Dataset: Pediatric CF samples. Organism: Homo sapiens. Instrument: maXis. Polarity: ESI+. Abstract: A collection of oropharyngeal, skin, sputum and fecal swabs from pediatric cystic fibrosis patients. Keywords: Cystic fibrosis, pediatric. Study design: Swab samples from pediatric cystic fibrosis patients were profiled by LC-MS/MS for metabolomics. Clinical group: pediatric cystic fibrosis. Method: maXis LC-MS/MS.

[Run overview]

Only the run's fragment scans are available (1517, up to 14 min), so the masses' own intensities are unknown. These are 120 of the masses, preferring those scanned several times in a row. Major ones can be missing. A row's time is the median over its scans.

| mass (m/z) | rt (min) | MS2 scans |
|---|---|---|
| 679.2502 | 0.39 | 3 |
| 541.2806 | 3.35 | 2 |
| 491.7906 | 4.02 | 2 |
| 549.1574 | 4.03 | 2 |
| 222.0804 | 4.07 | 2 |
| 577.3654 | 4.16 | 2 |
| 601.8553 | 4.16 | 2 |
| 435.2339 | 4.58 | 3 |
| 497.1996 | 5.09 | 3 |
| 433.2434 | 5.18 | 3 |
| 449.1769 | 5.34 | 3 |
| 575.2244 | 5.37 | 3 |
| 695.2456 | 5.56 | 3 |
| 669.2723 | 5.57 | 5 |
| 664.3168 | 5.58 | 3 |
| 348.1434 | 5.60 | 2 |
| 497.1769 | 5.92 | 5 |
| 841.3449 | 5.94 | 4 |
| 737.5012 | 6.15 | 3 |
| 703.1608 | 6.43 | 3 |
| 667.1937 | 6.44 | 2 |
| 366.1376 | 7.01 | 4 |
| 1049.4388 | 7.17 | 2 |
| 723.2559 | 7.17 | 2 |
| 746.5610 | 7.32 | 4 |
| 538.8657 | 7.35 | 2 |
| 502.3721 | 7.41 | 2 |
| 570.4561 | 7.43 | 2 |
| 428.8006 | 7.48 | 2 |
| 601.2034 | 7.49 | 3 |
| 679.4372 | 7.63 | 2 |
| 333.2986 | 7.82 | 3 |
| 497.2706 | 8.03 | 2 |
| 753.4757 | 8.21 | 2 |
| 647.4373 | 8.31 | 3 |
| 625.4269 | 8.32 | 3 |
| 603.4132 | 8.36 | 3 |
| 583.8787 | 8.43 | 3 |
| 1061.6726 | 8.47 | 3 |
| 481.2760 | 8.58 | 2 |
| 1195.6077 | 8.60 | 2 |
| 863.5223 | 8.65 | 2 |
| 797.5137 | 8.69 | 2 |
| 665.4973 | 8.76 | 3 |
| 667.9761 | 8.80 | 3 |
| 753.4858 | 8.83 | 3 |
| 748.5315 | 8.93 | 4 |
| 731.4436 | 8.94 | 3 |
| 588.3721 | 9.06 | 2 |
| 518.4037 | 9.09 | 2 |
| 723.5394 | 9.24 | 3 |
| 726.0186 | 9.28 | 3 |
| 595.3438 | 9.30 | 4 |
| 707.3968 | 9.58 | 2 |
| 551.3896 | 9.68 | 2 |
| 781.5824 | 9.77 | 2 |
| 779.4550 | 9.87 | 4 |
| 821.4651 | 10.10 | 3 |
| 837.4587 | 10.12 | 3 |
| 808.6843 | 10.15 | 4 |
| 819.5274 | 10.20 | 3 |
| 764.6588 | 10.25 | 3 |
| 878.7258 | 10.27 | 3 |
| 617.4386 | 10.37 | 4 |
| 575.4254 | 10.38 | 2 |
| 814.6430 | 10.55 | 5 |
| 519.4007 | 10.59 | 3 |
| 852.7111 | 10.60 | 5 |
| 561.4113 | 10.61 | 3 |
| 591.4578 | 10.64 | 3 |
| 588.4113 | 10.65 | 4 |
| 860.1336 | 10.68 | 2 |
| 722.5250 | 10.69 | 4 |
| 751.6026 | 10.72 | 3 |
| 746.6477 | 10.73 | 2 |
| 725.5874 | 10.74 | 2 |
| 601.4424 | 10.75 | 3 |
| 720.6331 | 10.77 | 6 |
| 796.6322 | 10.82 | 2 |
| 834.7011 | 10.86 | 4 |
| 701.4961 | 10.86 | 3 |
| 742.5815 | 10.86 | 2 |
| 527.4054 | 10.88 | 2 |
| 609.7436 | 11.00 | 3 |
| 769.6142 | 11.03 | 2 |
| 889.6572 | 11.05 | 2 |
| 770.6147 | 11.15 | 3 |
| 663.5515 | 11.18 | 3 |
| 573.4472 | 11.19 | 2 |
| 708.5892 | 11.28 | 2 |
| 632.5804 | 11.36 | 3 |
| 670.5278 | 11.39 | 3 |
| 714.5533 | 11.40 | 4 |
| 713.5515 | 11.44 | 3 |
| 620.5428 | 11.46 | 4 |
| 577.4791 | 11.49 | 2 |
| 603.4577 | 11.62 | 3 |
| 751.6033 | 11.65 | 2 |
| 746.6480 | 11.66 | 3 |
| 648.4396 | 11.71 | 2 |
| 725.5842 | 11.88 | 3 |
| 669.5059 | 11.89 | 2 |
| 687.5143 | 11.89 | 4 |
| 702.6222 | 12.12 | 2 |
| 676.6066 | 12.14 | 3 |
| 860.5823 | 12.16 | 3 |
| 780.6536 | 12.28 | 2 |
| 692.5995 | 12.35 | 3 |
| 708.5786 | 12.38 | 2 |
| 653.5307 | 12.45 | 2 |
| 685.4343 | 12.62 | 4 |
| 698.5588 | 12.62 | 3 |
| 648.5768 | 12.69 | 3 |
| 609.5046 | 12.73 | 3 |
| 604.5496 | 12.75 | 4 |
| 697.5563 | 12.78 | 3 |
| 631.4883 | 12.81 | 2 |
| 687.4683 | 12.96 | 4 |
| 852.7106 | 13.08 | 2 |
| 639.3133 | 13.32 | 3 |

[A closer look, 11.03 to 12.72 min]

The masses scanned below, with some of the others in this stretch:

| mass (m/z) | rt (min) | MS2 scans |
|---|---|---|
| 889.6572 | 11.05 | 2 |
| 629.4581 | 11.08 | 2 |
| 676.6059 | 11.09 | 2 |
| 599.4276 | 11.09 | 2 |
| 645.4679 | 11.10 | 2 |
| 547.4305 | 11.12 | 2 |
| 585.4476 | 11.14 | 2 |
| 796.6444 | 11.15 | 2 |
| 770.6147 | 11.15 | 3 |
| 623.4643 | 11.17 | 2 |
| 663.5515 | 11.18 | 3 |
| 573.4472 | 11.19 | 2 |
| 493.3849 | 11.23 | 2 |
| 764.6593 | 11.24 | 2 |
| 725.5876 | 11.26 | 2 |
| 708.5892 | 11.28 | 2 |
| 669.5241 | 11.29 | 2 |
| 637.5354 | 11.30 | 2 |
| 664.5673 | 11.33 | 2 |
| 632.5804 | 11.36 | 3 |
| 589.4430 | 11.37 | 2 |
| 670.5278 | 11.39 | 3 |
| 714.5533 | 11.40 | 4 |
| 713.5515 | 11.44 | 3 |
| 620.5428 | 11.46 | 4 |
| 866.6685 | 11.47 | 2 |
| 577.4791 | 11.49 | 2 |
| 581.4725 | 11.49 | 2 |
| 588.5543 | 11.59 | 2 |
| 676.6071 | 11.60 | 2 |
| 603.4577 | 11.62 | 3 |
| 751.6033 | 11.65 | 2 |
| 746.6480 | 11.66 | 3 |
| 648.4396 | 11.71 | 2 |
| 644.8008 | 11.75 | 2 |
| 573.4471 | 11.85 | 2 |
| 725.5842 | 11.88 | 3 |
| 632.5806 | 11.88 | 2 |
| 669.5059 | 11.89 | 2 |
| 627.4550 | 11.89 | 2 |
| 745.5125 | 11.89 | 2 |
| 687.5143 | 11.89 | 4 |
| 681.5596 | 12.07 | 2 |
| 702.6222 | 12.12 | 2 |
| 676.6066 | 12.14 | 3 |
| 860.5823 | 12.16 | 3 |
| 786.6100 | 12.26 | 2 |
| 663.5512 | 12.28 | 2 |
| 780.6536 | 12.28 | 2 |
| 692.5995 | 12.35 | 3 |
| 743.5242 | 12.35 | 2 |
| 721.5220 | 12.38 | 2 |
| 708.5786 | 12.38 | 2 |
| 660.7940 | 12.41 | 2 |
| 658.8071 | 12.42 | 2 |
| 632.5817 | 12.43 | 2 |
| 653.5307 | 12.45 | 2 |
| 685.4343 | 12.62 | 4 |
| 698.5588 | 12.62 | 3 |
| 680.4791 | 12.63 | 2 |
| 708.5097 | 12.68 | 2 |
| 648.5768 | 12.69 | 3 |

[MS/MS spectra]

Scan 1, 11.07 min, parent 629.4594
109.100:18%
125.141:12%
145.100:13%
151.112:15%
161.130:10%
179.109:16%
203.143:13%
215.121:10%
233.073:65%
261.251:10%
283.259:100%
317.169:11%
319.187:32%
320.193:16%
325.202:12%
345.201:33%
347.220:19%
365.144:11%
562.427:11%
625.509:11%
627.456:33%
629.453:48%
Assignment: Low-mass fragments fit 151.112 C10H15O+, 109.100 C8H13+. No formula scored well. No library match.

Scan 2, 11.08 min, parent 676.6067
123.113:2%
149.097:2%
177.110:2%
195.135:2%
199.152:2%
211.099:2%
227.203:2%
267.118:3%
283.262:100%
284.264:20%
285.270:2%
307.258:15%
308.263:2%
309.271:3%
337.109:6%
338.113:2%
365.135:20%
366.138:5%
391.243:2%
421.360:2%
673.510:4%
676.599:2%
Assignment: [M+NH4]+ of C39H78O7; probably CCCCCCCCCCCCCCCC(=O)OCCOCCOCCOCCOCCOCCCCCCCCCCCCC or a near isomer. Confidence 0.70.
Peaks: 283.262 C18H35O2+; 676.599 C39H82NO7+ precursor

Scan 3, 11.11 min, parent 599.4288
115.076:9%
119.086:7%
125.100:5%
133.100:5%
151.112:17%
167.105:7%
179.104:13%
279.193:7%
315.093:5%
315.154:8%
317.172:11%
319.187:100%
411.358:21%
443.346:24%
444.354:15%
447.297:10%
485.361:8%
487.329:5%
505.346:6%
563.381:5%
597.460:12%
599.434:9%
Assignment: Ion formula probably C37H59O6+. This scan alone may not settle the call.

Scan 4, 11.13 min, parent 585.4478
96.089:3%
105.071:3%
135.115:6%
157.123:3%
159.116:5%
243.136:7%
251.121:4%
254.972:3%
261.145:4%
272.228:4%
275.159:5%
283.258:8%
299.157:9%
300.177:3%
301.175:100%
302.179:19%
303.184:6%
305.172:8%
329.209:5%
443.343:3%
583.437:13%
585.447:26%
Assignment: Ion formula probably C37H61O5+. This scan alone may not settle the call. Much of the strong signal is not assigned to this ion.

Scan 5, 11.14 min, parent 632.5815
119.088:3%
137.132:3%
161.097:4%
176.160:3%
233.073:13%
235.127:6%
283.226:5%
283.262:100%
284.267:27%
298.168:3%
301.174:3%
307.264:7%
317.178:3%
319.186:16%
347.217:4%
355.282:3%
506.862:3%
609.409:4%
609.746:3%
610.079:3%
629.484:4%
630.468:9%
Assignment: [M+NH4]+ of C37H74O6; a weak lead is CCCCCCCCCCCCCCCC(=O)OCCOCCOCCOCCOCCCCCCCCCCCCC or something close to it. This scan alone may not settle the call. Confidence 0.51.
Ranked candidates for C37H74O6 [M+NH4]+: CCCCCCCCCCCCCCCC(=O)OCCOCCOCCOCCOCCCCCCCCCCCCC: 0.36; something else: 0.64
Peaks: 283.226 C17H31O3+; 283.262 C18H35O2+

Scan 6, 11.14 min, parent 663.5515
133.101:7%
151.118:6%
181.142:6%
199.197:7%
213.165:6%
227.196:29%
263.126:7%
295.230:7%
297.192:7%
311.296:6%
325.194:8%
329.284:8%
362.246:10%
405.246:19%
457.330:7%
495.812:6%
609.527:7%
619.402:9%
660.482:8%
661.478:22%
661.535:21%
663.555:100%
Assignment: Ion formula probably C41H75O6+. This scan alone may not settle the call.

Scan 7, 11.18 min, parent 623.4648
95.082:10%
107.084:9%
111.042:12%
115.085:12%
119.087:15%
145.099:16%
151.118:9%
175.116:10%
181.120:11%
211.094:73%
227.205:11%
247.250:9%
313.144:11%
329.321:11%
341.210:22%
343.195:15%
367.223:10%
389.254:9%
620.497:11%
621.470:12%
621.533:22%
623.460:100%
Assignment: Ion formula probably C38H64NaO5+. This ion alone may not settle the call.

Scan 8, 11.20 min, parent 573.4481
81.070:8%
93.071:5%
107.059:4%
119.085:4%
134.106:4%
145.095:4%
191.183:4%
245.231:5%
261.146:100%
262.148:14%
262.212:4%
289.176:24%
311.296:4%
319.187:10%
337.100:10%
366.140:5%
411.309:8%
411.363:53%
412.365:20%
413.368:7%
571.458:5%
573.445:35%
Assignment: Ion formula C36H61O5+; adduct and structure open. This scan alone may not settle the call. Confidence 0.92.
Peaks: 81.070 C6H9+; 261.146 C16H21O3+; 411.309 C24H43O5+; 411.363 C29H47O+; 573.445 C36H61O5+ precursor

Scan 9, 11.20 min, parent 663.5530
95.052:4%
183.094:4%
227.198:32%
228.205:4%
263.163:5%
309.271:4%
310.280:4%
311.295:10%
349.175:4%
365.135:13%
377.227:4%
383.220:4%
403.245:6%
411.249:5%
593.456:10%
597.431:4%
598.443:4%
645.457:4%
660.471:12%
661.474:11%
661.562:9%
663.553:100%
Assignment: Ion formula probably C41H75O6+. This scan alone may not settle the call.

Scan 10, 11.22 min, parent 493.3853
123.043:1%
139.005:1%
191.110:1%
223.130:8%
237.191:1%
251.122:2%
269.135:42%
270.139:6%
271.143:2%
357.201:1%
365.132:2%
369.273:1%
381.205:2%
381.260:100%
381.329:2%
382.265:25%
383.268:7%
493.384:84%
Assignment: Ion C28H54NaO5+, likely [M+Na]+ of C28H54O5; structure open. Confidence 0.84.
Ranked candidates for C28H54O5 [M+Na]+: 2-ethylhexyl 6-[6-(2-ethylhexoxy)-6-oxohexoxy]hexanoate, CCCCC(CC)COC(=O)CCCCCOCCCCCC(=O)OCC(CC)CCCC: 0.21; CCCCC(CC)COC(=O)CC(OCC(CC)CCCC)C(=O)OCC(CC)CCCC (in silico): 0.03; something else: 0.76
Peaks: 223.130 C11H20NaO3+; 269.135 C12H22NaO5+; 381.260 C20H38NaO5+; 493.384 C28H54NaO5+ precursor

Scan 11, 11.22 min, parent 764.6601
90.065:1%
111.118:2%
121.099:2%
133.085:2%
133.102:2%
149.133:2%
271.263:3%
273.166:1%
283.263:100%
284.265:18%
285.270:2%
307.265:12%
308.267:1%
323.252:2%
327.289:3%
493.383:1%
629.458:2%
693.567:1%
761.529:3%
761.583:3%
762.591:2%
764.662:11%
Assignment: Ion formula probably C43H90NO9+. Confidence 0.66.
Ranked candidates for C43H86O9 [M+NH4]+: CCCCCCCCCCCCCCCC(=O)OCCOCCOCCOCCOCCOCCOCCOCCCCCCCCCCCCC: 0.48; something else: 0.52
Peaks: 283.263 C18H35O2+; 764.662 C43H90NO9+ precursor

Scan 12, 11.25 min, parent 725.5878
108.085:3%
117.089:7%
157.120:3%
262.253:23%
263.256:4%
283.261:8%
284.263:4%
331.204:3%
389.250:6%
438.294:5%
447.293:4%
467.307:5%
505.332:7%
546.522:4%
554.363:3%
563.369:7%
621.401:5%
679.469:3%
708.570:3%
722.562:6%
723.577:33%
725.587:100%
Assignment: Ion formula probably C41H82NaO8+. This ion alone may not settle the call.

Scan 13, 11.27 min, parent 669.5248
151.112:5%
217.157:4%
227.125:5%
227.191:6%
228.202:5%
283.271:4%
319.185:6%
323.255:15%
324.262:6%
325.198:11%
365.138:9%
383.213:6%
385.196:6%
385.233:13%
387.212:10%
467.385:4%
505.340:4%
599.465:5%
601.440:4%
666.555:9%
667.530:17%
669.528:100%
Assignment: Low-mass fragments fit 151.112 C10H15O+. No formula scored well. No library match.

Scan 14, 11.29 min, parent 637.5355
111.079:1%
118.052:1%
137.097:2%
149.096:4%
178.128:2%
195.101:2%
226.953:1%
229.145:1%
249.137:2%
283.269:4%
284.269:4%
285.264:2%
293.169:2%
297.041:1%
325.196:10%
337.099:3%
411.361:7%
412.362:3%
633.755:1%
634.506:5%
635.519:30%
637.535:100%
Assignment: Appears at about the same time as scan 5, and together they fit one molecule, C37H74O6, as [M+NH4]+ there and [M+Na]+ here. From this scan alone: Ion formula probably C39H73O6+. This scan alone may not settle the call.

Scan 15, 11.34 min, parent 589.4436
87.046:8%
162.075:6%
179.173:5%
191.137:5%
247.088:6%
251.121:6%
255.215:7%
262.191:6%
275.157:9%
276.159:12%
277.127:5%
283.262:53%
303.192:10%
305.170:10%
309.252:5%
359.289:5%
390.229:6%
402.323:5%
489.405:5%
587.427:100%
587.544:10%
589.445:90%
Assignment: Ion formula probably C36H61O6+. This scan alone may not settle the call.

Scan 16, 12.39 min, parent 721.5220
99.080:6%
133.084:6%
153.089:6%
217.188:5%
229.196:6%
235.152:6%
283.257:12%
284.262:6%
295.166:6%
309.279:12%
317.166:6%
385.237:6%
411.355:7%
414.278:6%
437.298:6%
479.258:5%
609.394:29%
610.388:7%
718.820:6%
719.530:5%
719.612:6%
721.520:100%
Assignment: Low-mass fragments fit 99.080 C6H11O+. No formula scored well. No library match.

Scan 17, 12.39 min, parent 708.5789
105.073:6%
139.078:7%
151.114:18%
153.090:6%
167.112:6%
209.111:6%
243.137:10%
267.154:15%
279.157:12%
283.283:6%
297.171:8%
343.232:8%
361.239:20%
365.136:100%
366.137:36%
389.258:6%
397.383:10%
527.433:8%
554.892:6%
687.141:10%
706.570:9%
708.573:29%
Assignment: No formula scored well. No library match.

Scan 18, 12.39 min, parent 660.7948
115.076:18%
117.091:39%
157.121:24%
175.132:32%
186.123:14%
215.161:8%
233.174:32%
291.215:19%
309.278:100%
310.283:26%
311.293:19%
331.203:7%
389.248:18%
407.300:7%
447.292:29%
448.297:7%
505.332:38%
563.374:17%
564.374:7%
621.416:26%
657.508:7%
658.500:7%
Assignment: Low-mass fragments fit 117.091 C6H13O2+, 115.076 C6H11O2+. No formula scored well. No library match.

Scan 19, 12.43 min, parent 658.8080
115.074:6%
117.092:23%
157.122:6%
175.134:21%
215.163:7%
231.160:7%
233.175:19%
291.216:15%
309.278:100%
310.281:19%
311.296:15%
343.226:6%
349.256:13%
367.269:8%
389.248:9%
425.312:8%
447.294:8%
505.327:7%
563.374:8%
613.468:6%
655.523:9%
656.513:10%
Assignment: Low-mass fragments fit 157.122 C9H17O2+. No formula scored well. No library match.

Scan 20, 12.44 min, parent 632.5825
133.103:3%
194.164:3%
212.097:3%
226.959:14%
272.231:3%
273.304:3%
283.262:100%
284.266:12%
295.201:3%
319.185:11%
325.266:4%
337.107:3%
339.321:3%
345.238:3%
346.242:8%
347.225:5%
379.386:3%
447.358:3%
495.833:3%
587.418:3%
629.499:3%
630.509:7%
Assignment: [M+NH4]+ of C37H74O6; a weak lead is CCCCCCCCCCCCCCCC(=O)OCCOCCOCCOCCOCCCCCCCCCCCCC or something close to it. Confidence 0.51. Class: Fatty Acyls. This scan alone may not settle the call.
Ranked candidates for C37H74O6 [M+NH4]+: CCCCCCCCCCCCCCCC(=O)OCCOCCOCCOCCOCCCCCCCCCCCCC: 0.36; something else: 0.64
Peaks: 283.262 C18H35O2+

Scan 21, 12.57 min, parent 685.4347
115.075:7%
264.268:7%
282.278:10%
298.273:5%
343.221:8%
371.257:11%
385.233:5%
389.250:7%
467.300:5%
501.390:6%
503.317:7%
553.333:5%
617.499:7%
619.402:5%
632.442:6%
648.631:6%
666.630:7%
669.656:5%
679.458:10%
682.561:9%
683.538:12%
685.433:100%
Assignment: Ion formula C42H63NaO4P+; adduct and structure open. This ion alone may not settle the call.

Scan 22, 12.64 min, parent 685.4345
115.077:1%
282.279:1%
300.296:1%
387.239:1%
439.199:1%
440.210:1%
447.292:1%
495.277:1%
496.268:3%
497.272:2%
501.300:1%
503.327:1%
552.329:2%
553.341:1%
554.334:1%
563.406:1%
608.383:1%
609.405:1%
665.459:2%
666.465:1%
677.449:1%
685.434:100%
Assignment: Ion formula probably C42H63NaO4P+. This ion alone may not settle the call.

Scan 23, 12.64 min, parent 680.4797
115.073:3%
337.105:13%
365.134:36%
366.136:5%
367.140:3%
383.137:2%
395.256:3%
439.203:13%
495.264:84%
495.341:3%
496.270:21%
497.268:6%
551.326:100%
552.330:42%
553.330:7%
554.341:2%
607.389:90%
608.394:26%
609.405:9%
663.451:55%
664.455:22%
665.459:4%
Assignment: [M+NH4]+ of C42H63O4P, probably Tris(2,4-di-tert-butylphenyl)phosphate, CC(C)(C)c1ccc(OP(=O)(Oc2ccc(C(C)(C)C)cc2C(C)(C)C)Oc2ccc(C(C)(C)C)cc2C(C)(C)C)c(C(C)(C)C)c1. Confidence 0.79. Class: Organic phosphoric acids and derivatives.
Ranked candidates for C42H63O4P [M+NH4]+: Tris(2,4-di-tert-butylphenyl)phosphate, CC(C)(C)c1ccc(OP(=O)(Oc2ccc(C(C)(C)C)cc2C(C)(C)C)Oc2ccc(C(C)(C)C)cc2C(C)(C)C)c(C(C)(C)C)c1: 0.79; something else: 0.21
Peaks: 439.203 C26H32O4P+; 495.264 C30H40O4P+; 551.326 C34H48O4P+; 607.389 C38H56O4P+; 609.405 C38H58O4P+; 663.451 C42H64O4P+

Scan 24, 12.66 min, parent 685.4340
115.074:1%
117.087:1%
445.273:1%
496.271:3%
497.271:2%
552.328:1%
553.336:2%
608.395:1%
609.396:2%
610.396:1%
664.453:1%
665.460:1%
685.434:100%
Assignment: Appears at about the same time as scan 23, and the two masses fit one molecule, C42H63O4P, as [M+NH4]+ there and [M+Na]+ here. That would make the ion C42H63NaO4P+.

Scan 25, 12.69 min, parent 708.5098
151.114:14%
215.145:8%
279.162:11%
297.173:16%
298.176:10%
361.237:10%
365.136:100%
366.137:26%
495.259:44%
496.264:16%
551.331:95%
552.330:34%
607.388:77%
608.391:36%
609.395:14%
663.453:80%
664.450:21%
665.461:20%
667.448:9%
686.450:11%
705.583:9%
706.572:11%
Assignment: Neutral losses: C2H7N to 663.453. No formula scored well. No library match.

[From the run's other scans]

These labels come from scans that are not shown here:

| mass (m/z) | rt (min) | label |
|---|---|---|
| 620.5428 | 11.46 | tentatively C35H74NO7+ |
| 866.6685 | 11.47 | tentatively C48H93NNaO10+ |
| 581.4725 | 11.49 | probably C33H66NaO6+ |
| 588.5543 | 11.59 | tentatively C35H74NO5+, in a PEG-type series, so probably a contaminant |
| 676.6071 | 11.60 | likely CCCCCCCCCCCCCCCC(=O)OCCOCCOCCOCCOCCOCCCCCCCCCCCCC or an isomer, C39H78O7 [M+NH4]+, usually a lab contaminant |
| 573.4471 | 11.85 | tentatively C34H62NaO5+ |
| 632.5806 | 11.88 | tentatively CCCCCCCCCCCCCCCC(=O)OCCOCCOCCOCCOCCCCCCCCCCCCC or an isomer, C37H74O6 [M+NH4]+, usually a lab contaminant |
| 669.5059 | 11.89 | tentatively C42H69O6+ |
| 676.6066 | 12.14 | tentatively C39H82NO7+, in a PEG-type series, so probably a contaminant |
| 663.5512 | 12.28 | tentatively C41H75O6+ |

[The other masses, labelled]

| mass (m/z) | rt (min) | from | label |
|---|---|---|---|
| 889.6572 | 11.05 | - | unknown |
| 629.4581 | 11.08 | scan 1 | unknown |
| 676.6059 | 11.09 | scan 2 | likely CCCCCCCCCCCCCCCC(=O)OCCOCCOCCOCCOCCOCCCCCCCCCCCCC or an isomer, C39H78O7 [M+NH4]+, usually a lab contaminant |
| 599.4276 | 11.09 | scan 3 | tentatively C37H59O6+ |
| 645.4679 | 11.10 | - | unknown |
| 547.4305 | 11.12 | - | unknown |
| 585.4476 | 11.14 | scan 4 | tentatively C37H61O5+ (the spectrum may be mixed) |
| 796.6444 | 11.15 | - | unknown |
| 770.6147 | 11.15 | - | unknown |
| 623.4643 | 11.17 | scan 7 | tentatively C38H64NaO5+ |
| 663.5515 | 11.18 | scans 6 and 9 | tentatively C41H75O6+ |
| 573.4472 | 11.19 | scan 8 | probably C36H61O5+ |
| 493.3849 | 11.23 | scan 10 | probably C28H54O5 [M+Na]+ |
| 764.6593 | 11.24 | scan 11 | tentatively C43H90NO9+, in a PEG-type series, so probably a contaminant |
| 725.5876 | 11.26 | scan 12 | tentatively C41H82NaO8+ |
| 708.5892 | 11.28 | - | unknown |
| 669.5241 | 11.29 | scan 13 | unknown |
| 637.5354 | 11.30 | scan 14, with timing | tentatively C39H73O6+, though it may just be [M+Na]+ of the molecule that gives 632.5804 (C37H74O6), usually a lab contaminant |
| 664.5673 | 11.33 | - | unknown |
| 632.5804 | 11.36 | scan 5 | tentatively CCCCCCCCCCCCCCCC(=O)OCCOCCOCCOCCOCCCCCCCCCCCCC or an isomer, C37H74O6 [M+NH4]+, usually a lab contaminant |
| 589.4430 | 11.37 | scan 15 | tentatively C36H61O6+ |
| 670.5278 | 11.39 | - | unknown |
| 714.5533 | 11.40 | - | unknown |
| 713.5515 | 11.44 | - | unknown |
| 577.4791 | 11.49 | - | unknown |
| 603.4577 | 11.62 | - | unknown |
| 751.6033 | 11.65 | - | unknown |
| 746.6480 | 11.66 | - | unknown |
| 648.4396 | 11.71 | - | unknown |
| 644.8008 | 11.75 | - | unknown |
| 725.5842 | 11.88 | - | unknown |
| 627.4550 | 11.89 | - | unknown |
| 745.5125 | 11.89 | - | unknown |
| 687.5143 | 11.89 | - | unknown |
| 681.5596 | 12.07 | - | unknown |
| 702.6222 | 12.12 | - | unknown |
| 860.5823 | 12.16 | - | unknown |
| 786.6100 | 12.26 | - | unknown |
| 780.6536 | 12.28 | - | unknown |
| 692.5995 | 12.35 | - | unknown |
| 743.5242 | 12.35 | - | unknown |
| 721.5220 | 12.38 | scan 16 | unknown |
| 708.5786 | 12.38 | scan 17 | unknown |
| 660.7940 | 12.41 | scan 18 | unknown |
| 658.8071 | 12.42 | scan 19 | unknown |
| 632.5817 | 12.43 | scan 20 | tentatively CCCCCCCCCCCCCCCC(=O)OCCOCCOCCOCCOCCCCCCCCCCCCC or an isomer, C37H74O6 [M+NH4]+, usually a lab contaminant |
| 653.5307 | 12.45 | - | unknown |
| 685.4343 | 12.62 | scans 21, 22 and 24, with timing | probably [M+Na]+ of the molecule that gives 680.4791 (likely Tris(2,4-di-tert-butylphenyl)phosphate), usually a lab contaminant |
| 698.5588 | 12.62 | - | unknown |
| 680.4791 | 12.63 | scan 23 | likely Tris(2,4-di-tert-butylphenyl)phosphate, C42H63O4P [M+NH4]+, usually a lab contaminant |
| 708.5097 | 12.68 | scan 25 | unknown |
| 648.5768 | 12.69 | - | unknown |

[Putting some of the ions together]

- At 12.63 min, 2 masses probably come from one molecule, likely Tris(2,4-di-tert-butylphenyl)phosphate (C42H63O4P), usually a lab contaminant: 680.4791 [M+NH4]+ and 685.4343 [M+Na]+.